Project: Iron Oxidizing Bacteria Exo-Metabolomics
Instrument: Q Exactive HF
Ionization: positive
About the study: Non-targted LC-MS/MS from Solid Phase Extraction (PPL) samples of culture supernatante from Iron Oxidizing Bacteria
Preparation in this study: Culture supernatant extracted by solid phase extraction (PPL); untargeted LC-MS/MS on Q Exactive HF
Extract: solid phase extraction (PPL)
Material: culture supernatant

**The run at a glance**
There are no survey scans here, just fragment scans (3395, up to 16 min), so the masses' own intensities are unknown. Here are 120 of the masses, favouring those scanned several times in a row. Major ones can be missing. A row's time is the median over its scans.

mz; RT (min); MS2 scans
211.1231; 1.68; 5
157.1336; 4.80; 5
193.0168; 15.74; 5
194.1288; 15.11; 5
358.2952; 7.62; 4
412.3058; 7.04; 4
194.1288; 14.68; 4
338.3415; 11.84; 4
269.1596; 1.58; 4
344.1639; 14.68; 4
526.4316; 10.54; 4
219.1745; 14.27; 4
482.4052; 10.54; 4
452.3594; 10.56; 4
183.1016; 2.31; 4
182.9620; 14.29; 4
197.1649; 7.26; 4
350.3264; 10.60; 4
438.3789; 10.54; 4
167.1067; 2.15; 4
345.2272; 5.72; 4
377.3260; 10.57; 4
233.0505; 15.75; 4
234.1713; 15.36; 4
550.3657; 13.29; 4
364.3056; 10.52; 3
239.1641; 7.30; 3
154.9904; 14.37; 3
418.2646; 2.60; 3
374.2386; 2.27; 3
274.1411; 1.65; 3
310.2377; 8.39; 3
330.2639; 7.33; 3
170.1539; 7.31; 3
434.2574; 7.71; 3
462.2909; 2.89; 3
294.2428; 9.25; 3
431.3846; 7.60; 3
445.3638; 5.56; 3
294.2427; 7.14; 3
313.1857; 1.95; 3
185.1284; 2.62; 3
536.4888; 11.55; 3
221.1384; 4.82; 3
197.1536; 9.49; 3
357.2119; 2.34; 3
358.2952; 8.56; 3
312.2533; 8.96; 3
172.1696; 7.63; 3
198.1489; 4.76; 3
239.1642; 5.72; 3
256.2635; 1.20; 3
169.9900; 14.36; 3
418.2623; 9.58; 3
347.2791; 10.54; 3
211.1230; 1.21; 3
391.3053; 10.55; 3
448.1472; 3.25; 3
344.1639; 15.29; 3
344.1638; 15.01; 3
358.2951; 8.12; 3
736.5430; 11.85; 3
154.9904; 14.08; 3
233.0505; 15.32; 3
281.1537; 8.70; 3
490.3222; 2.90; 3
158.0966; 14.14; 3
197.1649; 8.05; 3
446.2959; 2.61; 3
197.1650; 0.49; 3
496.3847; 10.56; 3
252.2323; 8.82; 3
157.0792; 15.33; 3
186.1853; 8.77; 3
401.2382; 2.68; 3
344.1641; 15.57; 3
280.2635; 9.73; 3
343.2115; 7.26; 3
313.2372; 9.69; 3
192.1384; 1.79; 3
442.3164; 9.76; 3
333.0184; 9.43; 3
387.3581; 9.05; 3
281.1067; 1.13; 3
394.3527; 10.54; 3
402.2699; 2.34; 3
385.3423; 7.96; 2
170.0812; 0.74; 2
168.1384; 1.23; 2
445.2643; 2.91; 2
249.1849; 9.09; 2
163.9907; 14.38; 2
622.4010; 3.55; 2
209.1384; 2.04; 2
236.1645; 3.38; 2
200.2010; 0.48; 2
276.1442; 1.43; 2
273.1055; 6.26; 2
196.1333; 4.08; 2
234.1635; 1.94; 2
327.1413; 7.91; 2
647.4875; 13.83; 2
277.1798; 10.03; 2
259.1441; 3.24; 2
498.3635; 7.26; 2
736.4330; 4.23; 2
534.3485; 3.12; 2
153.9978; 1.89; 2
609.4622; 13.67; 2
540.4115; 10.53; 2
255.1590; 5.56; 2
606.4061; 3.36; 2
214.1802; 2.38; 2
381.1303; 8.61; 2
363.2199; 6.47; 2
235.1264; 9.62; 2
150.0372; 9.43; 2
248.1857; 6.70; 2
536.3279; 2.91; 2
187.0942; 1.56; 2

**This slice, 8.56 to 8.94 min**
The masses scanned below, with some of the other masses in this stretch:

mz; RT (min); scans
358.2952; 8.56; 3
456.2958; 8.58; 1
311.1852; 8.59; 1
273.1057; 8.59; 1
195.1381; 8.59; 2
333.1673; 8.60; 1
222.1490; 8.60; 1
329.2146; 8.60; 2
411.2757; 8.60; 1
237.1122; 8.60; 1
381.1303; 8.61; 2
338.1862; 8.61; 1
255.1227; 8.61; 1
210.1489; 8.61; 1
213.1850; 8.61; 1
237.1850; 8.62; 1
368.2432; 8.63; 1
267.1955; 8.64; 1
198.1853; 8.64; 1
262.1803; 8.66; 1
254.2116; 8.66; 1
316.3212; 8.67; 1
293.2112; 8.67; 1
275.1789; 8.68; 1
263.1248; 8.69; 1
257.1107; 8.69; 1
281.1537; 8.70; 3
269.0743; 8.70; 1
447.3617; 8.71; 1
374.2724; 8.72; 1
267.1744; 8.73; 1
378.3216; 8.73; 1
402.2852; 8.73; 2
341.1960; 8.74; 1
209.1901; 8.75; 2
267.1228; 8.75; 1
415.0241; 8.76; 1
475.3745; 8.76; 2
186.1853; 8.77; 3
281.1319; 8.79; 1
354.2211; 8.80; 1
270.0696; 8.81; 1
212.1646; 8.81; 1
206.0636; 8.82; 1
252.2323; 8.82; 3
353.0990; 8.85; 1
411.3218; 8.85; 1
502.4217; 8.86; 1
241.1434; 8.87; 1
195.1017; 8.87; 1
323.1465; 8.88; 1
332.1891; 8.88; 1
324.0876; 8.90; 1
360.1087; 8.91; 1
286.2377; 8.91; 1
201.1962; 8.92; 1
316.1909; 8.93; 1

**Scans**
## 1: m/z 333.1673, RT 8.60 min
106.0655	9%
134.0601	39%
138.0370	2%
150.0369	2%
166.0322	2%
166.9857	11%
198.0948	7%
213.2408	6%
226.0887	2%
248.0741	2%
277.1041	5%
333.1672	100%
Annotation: Composition C17H26NaO5+; not identified further. This ion alone may not settle the call.

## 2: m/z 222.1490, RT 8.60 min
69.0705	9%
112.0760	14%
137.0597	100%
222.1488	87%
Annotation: Composition C13H20NO2+; not identified further. Estimated probability 0.98.
Peak assignments: 69.0705 = C5H9+ | 112.0760 = C6H10NO+ | 137.0597 = C8H9O2+ | 222.1488 = C13H20NO2+ precursor

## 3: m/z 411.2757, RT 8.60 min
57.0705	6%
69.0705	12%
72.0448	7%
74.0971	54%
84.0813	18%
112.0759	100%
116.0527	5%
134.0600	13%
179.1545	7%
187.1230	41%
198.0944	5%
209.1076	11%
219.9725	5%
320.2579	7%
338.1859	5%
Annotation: Fragments with one fitting formula: 134.0600 C8H8NO+, 112.0759 C6H10NO+, 84.0813 C5H10N+, 74.0971 C4H12N+, 72.0448 C3H6NO+, 69.0705 C5H9+, 57.0705 C4H9+. Possible markers: 84.0813 (lysine or pipecolate immonium). Formula candidates: C24H35N4O2+, score 0.30. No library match.

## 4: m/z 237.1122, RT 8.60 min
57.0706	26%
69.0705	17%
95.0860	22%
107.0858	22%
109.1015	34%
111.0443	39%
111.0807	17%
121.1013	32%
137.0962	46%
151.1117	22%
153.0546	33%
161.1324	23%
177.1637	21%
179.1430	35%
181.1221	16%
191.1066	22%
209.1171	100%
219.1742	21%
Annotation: Composition C13H17O4+; not identified further. Estimated probability 0.99.
Peak assignments: 57.0706 = C4H9+ | 69.0705 = C5H9+ | 95.0860 = C7H11+ | 107.0858 = C8H11+ | 109.1015 = C8H13+ | 111.0443 = C6H7O2+ | 111.0807 = C7H11O+ | 121.1013 = C9H13+ | 137.0962 = C9H13O+ | 151.1117 = C10H15O+ | 153.0546 = C8H9O3+ | 181.1221 = C11H17O2+ | 191.1066 = C12H15O2+ | 209.1171 = C12H17O3+
Structure candidates for C13H16O4 [M+H]+, most likely first: CC1(C)CC(=O)C2=C(C1)OC1OC(=O)CC21C (0.11) | CC1(C)CC(=O)C2=C(C1)OC1(CCC(=O)O1)C2 (0.06) | not listed (0.83)

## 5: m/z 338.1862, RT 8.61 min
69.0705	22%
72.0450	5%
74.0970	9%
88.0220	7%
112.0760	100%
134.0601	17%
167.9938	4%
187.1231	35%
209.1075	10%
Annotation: C20H24N3O2+; most likely C20H23N3O2 as [M+H]+. No structure assigned. Estimated probability 0.98.
Peak assignments: 69.0705 = C5H9+ | 72.0450 = C3H6NO+ | 74.0970 = C4H12N+ | 112.0760 = C6H10NO+ | 134.0601 = C8H8NO+ | 187.1231 = C12H15N2+ | 209.1075 = C14H13N2+

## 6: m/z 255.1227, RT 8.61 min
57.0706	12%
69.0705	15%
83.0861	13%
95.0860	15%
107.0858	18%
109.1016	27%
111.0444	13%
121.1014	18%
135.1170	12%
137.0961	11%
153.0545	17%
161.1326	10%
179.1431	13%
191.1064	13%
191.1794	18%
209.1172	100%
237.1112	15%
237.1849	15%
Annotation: C13H19O5+; most likely C13H18O5 as [M+H]+. No structure assigned. Estimated probability 0.97.
Peak assignments: 57.0706 = C4H9+ | 69.0705 = C5H9+ | 83.0861 = C6H11+ | 95.0860 = C7H11+ | 107.0858 = C8H11+ | 109.1016 = C8H13+ | 111.0444 = C6H7O2+ | 121.1014 = C9H13+ | 135.1170 = C10H15+ | 137.0961 = C9H13O+ | 153.0545 = C8H9O3+ | 191.1064 = C12H15O2+ | 209.1172 = C12H17O3+

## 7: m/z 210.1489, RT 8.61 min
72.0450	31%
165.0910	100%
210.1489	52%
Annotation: C12H20NO2+; most likely C12H19NO2 as [M+H]+. No structure assigned. Estimated probability 0.88.
Peak assignments: 72.0450 = C3H6NO+ | 165.0910 = C10H13O2+ | 210.1489 = C12H20NO2+ precursor

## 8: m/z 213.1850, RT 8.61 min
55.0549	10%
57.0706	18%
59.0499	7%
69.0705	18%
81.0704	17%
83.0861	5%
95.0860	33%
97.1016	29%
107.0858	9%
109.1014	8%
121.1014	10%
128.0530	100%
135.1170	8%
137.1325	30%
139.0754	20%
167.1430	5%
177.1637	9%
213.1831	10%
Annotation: C13H25O2+; most likely C13H24O2 as [M+H]+. No structure assigned. Estimated probability 0.98.
Peak assignments: 55.0549 = C4H7+ | 57.0706 = C4H9+ | 59.0499 = C3H7O+ | 69.0705 = C5H9+ | 81.0704 = C6H9+ | 83.0861 = C6H11+ | 95.0860 = C7H11+ | 97.1016 = C7H13+ | 107.0858 = C8H11+ | 109.1014 = C8H13+ | 135.1170 = C10H15+ | 137.1325 = C10H17+ | 167.1430 = C11H19O+ | 177.1637 = C13H21+ | 213.1831 = C13H25O2+ precursor

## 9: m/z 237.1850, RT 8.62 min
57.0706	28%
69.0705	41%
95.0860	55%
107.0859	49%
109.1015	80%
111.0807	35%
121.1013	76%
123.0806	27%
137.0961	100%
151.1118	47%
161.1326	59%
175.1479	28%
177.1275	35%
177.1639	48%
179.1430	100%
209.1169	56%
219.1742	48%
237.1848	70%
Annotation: Composition C15H25O2+; not identified further. Estimated probability 1.00.
Peak assignments: 57.0706 = C4H9+ | 69.0705 = C5H9+ | 95.0860 = C7H11+ | 107.0859 = C8H11+ | 109.1015 = C8H13+ | 111.0807 = C7H11O+ | 121.1013 = C9H13+ | 123.0806 = C8H11O+ | 137.0961 = C9H13O+ | 151.1118 = C10H15O+ | 161.1326 = C12H17+ | 175.1479 = C13H19+ | 177.1275 = C12H17O+ | 177.1639 = C13H21+ | 179.1430 = C12H19O+ | 219.1742 = C15H23O+ | 237.1848 = C15H25O2+ precursor

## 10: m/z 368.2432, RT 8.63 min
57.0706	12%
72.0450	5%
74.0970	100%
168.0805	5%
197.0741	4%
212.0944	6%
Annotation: Tentative composition C20H34NO5+. Estimated probability 0.77.
Peak assignments: 57.0706 = C4H9+ | 72.0450 = C3H6NO+ | 74.0970 = C4H12N+ | 168.0805 = C12H10N+

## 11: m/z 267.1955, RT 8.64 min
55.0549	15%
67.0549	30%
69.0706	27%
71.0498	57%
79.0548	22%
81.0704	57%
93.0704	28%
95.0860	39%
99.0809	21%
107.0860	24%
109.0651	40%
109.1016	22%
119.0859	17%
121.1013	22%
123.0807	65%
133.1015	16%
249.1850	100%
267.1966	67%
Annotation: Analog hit: FA 18:2;O3 | [M+H-2H2O]+ | delta -26.0157 | -C2H2. Ion formula C16H27O3+. The formula is firmer than the structure.
Peak assignments: 55.0549 = C4H7+ | 67.0549 = C5H7+ | 69.0706 = C5H9+ | 71.0498 = C4H7O+ | 79.0548 = C6H7+ | 81.0704 = C6H9+ | 93.0704 = C7H9+ | 95.0860 = C7H11+ | 99.0809 = C6H11O+ | 107.0860 = C8H11+ | 109.0651 = C7H9O+ | 109.1016 = C8H13+ | 119.0859 = C9H11+ | 121.1013 = C9H13+ | 123.0807 = C8H11O+ | 133.1015 = C10H13+ | 249.1850 = C16H25O2+ | 267.1966 = C16H27O3+ precursor

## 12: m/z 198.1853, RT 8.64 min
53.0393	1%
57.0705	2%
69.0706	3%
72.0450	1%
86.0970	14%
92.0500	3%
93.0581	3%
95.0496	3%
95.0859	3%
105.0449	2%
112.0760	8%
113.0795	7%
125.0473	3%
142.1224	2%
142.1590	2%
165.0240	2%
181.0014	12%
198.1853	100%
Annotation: C12H24NO+; most likely C12H23NO as [M+H]+. No structure assigned. Estimated probability 0.80.
Peak assignments: 53.0393 = C4H5+ | 57.0705 = C4H9+ | 69.0706 = C5H9+ | 72.0450 = C3H6NO+ | 86.0970 = C5H12N+ | 95.0496 = C6H7O+ | 95.0859 = C7H11+ | 112.0760 = C6H10NO+ | 142.1224 = C8H16NO+ | 142.1590 = C9H20N+ | 198.1853 = C12H24NO+ precursor

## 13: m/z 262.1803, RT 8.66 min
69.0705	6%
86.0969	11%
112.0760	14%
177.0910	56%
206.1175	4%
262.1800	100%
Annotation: Composition C16H24NO2+; not identified further. Estimated probability 1.00.
Peak assignments: 69.0705 = C5H9+ | 86.0969 = C5H12N+ | 112.0760 = C6H10NO+ | 177.0910 = C11H13O2+ | 206.1175 = C12H16NO2+ | 262.1800 = C16H24NO2+ precursor

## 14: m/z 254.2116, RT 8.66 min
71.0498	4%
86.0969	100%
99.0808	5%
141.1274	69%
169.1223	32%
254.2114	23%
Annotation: Composition C15H28NO2+; not identified further. Estimated probability 0.99.
Peak assignments: 71.0498 = C4H7O+ | 86.0969 = C5H12N+ | 99.0808 = C6H11O+ | 141.1274 = C9H17O+ | 169.1223 = C10H17O2+ | 254.2114 = C15H28NO2+ precursor

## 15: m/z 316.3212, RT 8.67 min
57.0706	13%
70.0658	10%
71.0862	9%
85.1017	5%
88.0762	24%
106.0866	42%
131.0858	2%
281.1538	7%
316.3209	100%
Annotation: Composition C19H42NO2+; not identified further. Estimated probability 1.00.
Peak assignments: 57.0706 = C4H9+ | 71.0862 = C5H11+ | 85.1017 = C6H13+ | 316.3209 = C19H42NO2+ precursor

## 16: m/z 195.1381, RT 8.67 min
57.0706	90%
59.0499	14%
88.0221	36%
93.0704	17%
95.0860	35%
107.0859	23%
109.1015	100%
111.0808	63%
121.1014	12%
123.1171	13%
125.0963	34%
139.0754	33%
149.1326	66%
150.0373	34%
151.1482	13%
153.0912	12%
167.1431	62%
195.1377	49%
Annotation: Composition C12H19O2+; not identified further. Estimated probability 1.00.
Peak assignments: 57.0706 = C4H9+ | 59.0499 = C3H7O+ | 93.0704 = C7H9+ | 95.0860 = C7H11+ | 107.0859 = C8H11+ | 109.1015 = C8H13+ | 111.0808 = C7H11O+ | 121.1014 = C9H13+ | 123.1171 = C9H15+ | 125.0963 = C8H13O+ | 139.0754 = C8H11O2+ | 149.1326 = C11H17+ | 151.1482 = C11H19+ | 153.0912 = C9H13O2+ | 167.1431 = C11H19O+ | 195.1377 = C12H19O2+ precursor

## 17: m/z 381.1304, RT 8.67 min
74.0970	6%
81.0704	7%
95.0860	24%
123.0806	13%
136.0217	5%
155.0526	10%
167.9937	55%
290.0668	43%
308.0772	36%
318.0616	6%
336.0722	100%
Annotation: Losses from the precursor: C3H9NO2 to 290.0668. Fragments with one fitting formula: 123.0806 C8H11O+, 95.0860 C7H11+, 81.0704 C6H9+, 74.0970 C4H12N+. Formula candidates: C17H21N2O8+, score 0.10. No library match.

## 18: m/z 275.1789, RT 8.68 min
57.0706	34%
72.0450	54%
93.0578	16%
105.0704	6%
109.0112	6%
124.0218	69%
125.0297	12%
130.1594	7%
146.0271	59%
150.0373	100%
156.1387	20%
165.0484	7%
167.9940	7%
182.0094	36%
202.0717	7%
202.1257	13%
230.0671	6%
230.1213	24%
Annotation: Losses from the precursor: C2H7N to 230.1213. Formula candidates: C13H27N2O2S+, score 0.53. If right, neutral C13H26N2O2S, [M+H]+. Assuming C13H27N2O2S+: assigned product ions: 230.1213 C11H20NO2S+, 202.1257 C10H20NOS+, 156.1387 C9H18NO+, 150.0373 C8H8NS+, 146.0271 C5H8NO2S+, 130.1594 C8H20N+, 124.0218 C6H6NS+, 109.0112 C6H5S+, 105.0704 C8H9+, 72.0450 C3H6NO+, 57.0706 C4H9+. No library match.

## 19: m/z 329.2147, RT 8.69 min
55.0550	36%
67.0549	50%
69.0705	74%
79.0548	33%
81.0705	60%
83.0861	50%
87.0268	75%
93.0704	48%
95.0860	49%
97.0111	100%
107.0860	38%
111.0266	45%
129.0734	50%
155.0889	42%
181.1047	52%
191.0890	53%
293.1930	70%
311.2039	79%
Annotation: Tentative composition C18H33O3S+. Estimated probability 0.64.
Peak assignments: 55.0550 = C4H7+ | 67.0549 = C5H7+ | 69.0705 = C5H9+ | 79.0548 = C6H7+ | 81.0705 = C6H9+ | 83.0861 = C6H11+ | 87.0268 = C4H7S+ | 93.0704 = C7H9+ | 95.0860 = C7H11+ | 97.0111 = C5H5S+ | 107.0860 = C8H11+ | 111.0266 = C6H7S+ | 129.0734 = C7H13S+ | 155.0889 = C9H15S+ | 181.1047 = C11H17S+ | 311.2039 = C18H31O2S+

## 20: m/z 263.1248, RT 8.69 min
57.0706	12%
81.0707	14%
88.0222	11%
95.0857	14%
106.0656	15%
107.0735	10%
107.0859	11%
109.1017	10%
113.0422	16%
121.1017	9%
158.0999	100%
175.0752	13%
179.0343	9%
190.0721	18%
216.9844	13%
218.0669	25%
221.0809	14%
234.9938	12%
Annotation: Tentative composition C13H20NaO4+. This ion alone may not settle the call. Much of the strong signal is not assigned to this ion.

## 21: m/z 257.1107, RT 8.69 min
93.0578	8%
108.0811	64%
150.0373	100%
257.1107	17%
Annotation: C15H17N2S+; most likely C15H16N2S as [M+H]+. No structure assigned. Estimated probability 0.97.
Peak assignments: 108.0811 = C7H10N+ | 150.0373 = C8H8NS+ | 257.1107 = C15H17N2S+ precursor
Structure candidates for C15H16N2S [M+H]+, most likely first: Cc1ccccc1NC(=S)N(C)c1ccccc1 (in silico) (0.11) | 1-methyl-3-(4-methylphenyl)-1-phenylthiourea, Cc1ccc(NC(=S)N(C)c2ccccc2)cc1 (0.06) | not listed (0.83)

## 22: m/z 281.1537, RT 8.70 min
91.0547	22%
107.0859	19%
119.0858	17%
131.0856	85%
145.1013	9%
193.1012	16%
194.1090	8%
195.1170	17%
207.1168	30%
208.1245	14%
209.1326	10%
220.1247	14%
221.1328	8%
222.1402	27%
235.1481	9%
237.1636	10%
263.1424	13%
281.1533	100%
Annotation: Composition C19H21O2+; not identified further. Estimated probability 1.00.
Peak assignments: 91.0547 = C7H7+ | 107.0859 = C8H11+ | 119.0858 = C9H11+ | 131.0856 = C10H11+ | 145.1013 = C11H13+ | 193.1012 = C15H13+ | 195.1170 = C15H15+ | 207.1168 = C16H15+ | 208.1245 = C16H16+• | 209.1326 = C16H17+ | 220.1247 = C17H16+• | 221.1328 = C17H17+ | 222.1402 = C17H18+• | 235.1481 = C18H19+ | 237.1636 = C18H21+ | 281.1533 = C19H21O2+ precursor

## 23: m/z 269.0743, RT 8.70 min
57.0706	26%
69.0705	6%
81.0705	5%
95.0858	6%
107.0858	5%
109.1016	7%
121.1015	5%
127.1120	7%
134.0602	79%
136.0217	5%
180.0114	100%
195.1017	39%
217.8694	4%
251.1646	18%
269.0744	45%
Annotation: Fragments with one fitting formula: 69.0705 C5H9+. No confident formula. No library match.

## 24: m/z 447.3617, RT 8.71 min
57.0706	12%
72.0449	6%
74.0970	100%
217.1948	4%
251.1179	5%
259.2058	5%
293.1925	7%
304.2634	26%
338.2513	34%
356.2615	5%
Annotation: Fragments with one fitting formula: 74.0970 C4H12N+, 72.0449 C3H6NO+. No confident formula. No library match.

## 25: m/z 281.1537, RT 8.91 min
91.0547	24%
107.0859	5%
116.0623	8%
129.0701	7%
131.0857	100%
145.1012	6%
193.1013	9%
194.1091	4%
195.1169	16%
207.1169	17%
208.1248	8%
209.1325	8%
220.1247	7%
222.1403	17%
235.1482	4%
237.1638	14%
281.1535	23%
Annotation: Composition C19H21O2+; not identified further. Estimated probability 1.00.
Peak assignments: 91.0547 = C7H7+ | 107.0859 = C8H11+ | 129.0701 = C10H9+ | 131.0857 = C10H11+ | 145.1012 = C11H13+ | 193.1013 = C15H13+ | 195.1169 = C15H15+ | 207.1169 = C16H15+ | 209.1325 = C16H17+ | 222.1403 = C17H18+• | 235.1482 = C18H19+ | 237.1638 = C18H21+ | 281.1535 = C19H21O2+ precursor

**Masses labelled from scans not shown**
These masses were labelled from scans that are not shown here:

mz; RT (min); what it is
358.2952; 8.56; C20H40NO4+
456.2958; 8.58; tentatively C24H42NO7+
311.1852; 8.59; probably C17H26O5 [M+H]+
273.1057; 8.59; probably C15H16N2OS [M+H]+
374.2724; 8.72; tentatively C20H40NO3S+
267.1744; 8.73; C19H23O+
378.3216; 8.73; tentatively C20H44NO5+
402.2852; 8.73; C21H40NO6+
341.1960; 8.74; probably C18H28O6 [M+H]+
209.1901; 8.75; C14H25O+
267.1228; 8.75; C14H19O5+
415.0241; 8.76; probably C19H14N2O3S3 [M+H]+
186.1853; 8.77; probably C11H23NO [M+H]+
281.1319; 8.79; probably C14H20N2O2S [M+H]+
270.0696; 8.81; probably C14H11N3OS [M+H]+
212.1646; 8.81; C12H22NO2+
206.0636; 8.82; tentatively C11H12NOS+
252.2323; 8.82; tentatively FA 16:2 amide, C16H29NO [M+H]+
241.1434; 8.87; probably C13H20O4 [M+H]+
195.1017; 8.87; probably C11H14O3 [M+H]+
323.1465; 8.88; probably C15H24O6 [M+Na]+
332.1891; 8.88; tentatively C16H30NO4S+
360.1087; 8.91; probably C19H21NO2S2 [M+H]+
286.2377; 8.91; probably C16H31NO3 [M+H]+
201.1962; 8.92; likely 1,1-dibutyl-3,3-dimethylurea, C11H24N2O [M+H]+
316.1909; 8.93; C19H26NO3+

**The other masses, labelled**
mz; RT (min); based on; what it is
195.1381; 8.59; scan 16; C12H19O2+
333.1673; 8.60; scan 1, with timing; probably [M+Na]+ of the molecule that gives 311.1852 (C17H26O5)
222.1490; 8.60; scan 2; C13H20NO2+
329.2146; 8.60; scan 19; tentatively C18H33O3S+
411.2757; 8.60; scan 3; unknown
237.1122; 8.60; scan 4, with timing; probably [M+H-H2O]+ of the molecule that gives 255.1227 (C13H18O5)
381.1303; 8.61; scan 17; unknown
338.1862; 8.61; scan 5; probably C20H23N3O2 [M+H]+
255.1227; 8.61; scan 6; probably C13H18O5 [M+H]+
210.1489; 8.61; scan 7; probably C12H19NO2 [M+H]+
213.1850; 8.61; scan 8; probably C13H24O2 [M+H]+
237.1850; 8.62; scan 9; C15H25O2+
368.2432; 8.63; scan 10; tentatively C20H34NO5+
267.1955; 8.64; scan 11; C16H27O3+
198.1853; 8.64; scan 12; probably C12H23NO [M+H]+
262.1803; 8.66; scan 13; C16H24NO2+
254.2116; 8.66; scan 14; C15H28NO2+
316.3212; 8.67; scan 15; C19H42NO2+
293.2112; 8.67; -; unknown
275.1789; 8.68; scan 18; unknown
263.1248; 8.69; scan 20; tentatively C13H20NaO4+ (the spectrum may be mixed)
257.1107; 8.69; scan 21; probably C15H16N2S [M+H]+
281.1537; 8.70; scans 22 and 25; C19H21O2+
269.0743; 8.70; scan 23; unknown
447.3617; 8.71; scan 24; unknown
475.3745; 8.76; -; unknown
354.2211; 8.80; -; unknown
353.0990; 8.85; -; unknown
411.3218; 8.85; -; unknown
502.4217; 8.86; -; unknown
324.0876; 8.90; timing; probably [M+H-2H2O]+ of the molecule that gives 360.1087 (C19H21NO2S2)

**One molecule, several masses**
- At 8.59 min, 2 masses probably come from one molecule, C17H26O5: 311.1852 [M+H]+ and 333.1673 [M+Na]+.
- At 8.61 min, 2 masses probably come from one molecule, C13H18O5: 255.1227 [M+H]+ and 237.1122 [M+H-H2O]+.
- At 8.91 min, 2 masses probably come from one molecule, C19H21NO2S2: 360.1087 [M+H]+ and 324.0876 [M+H-2H2O]+.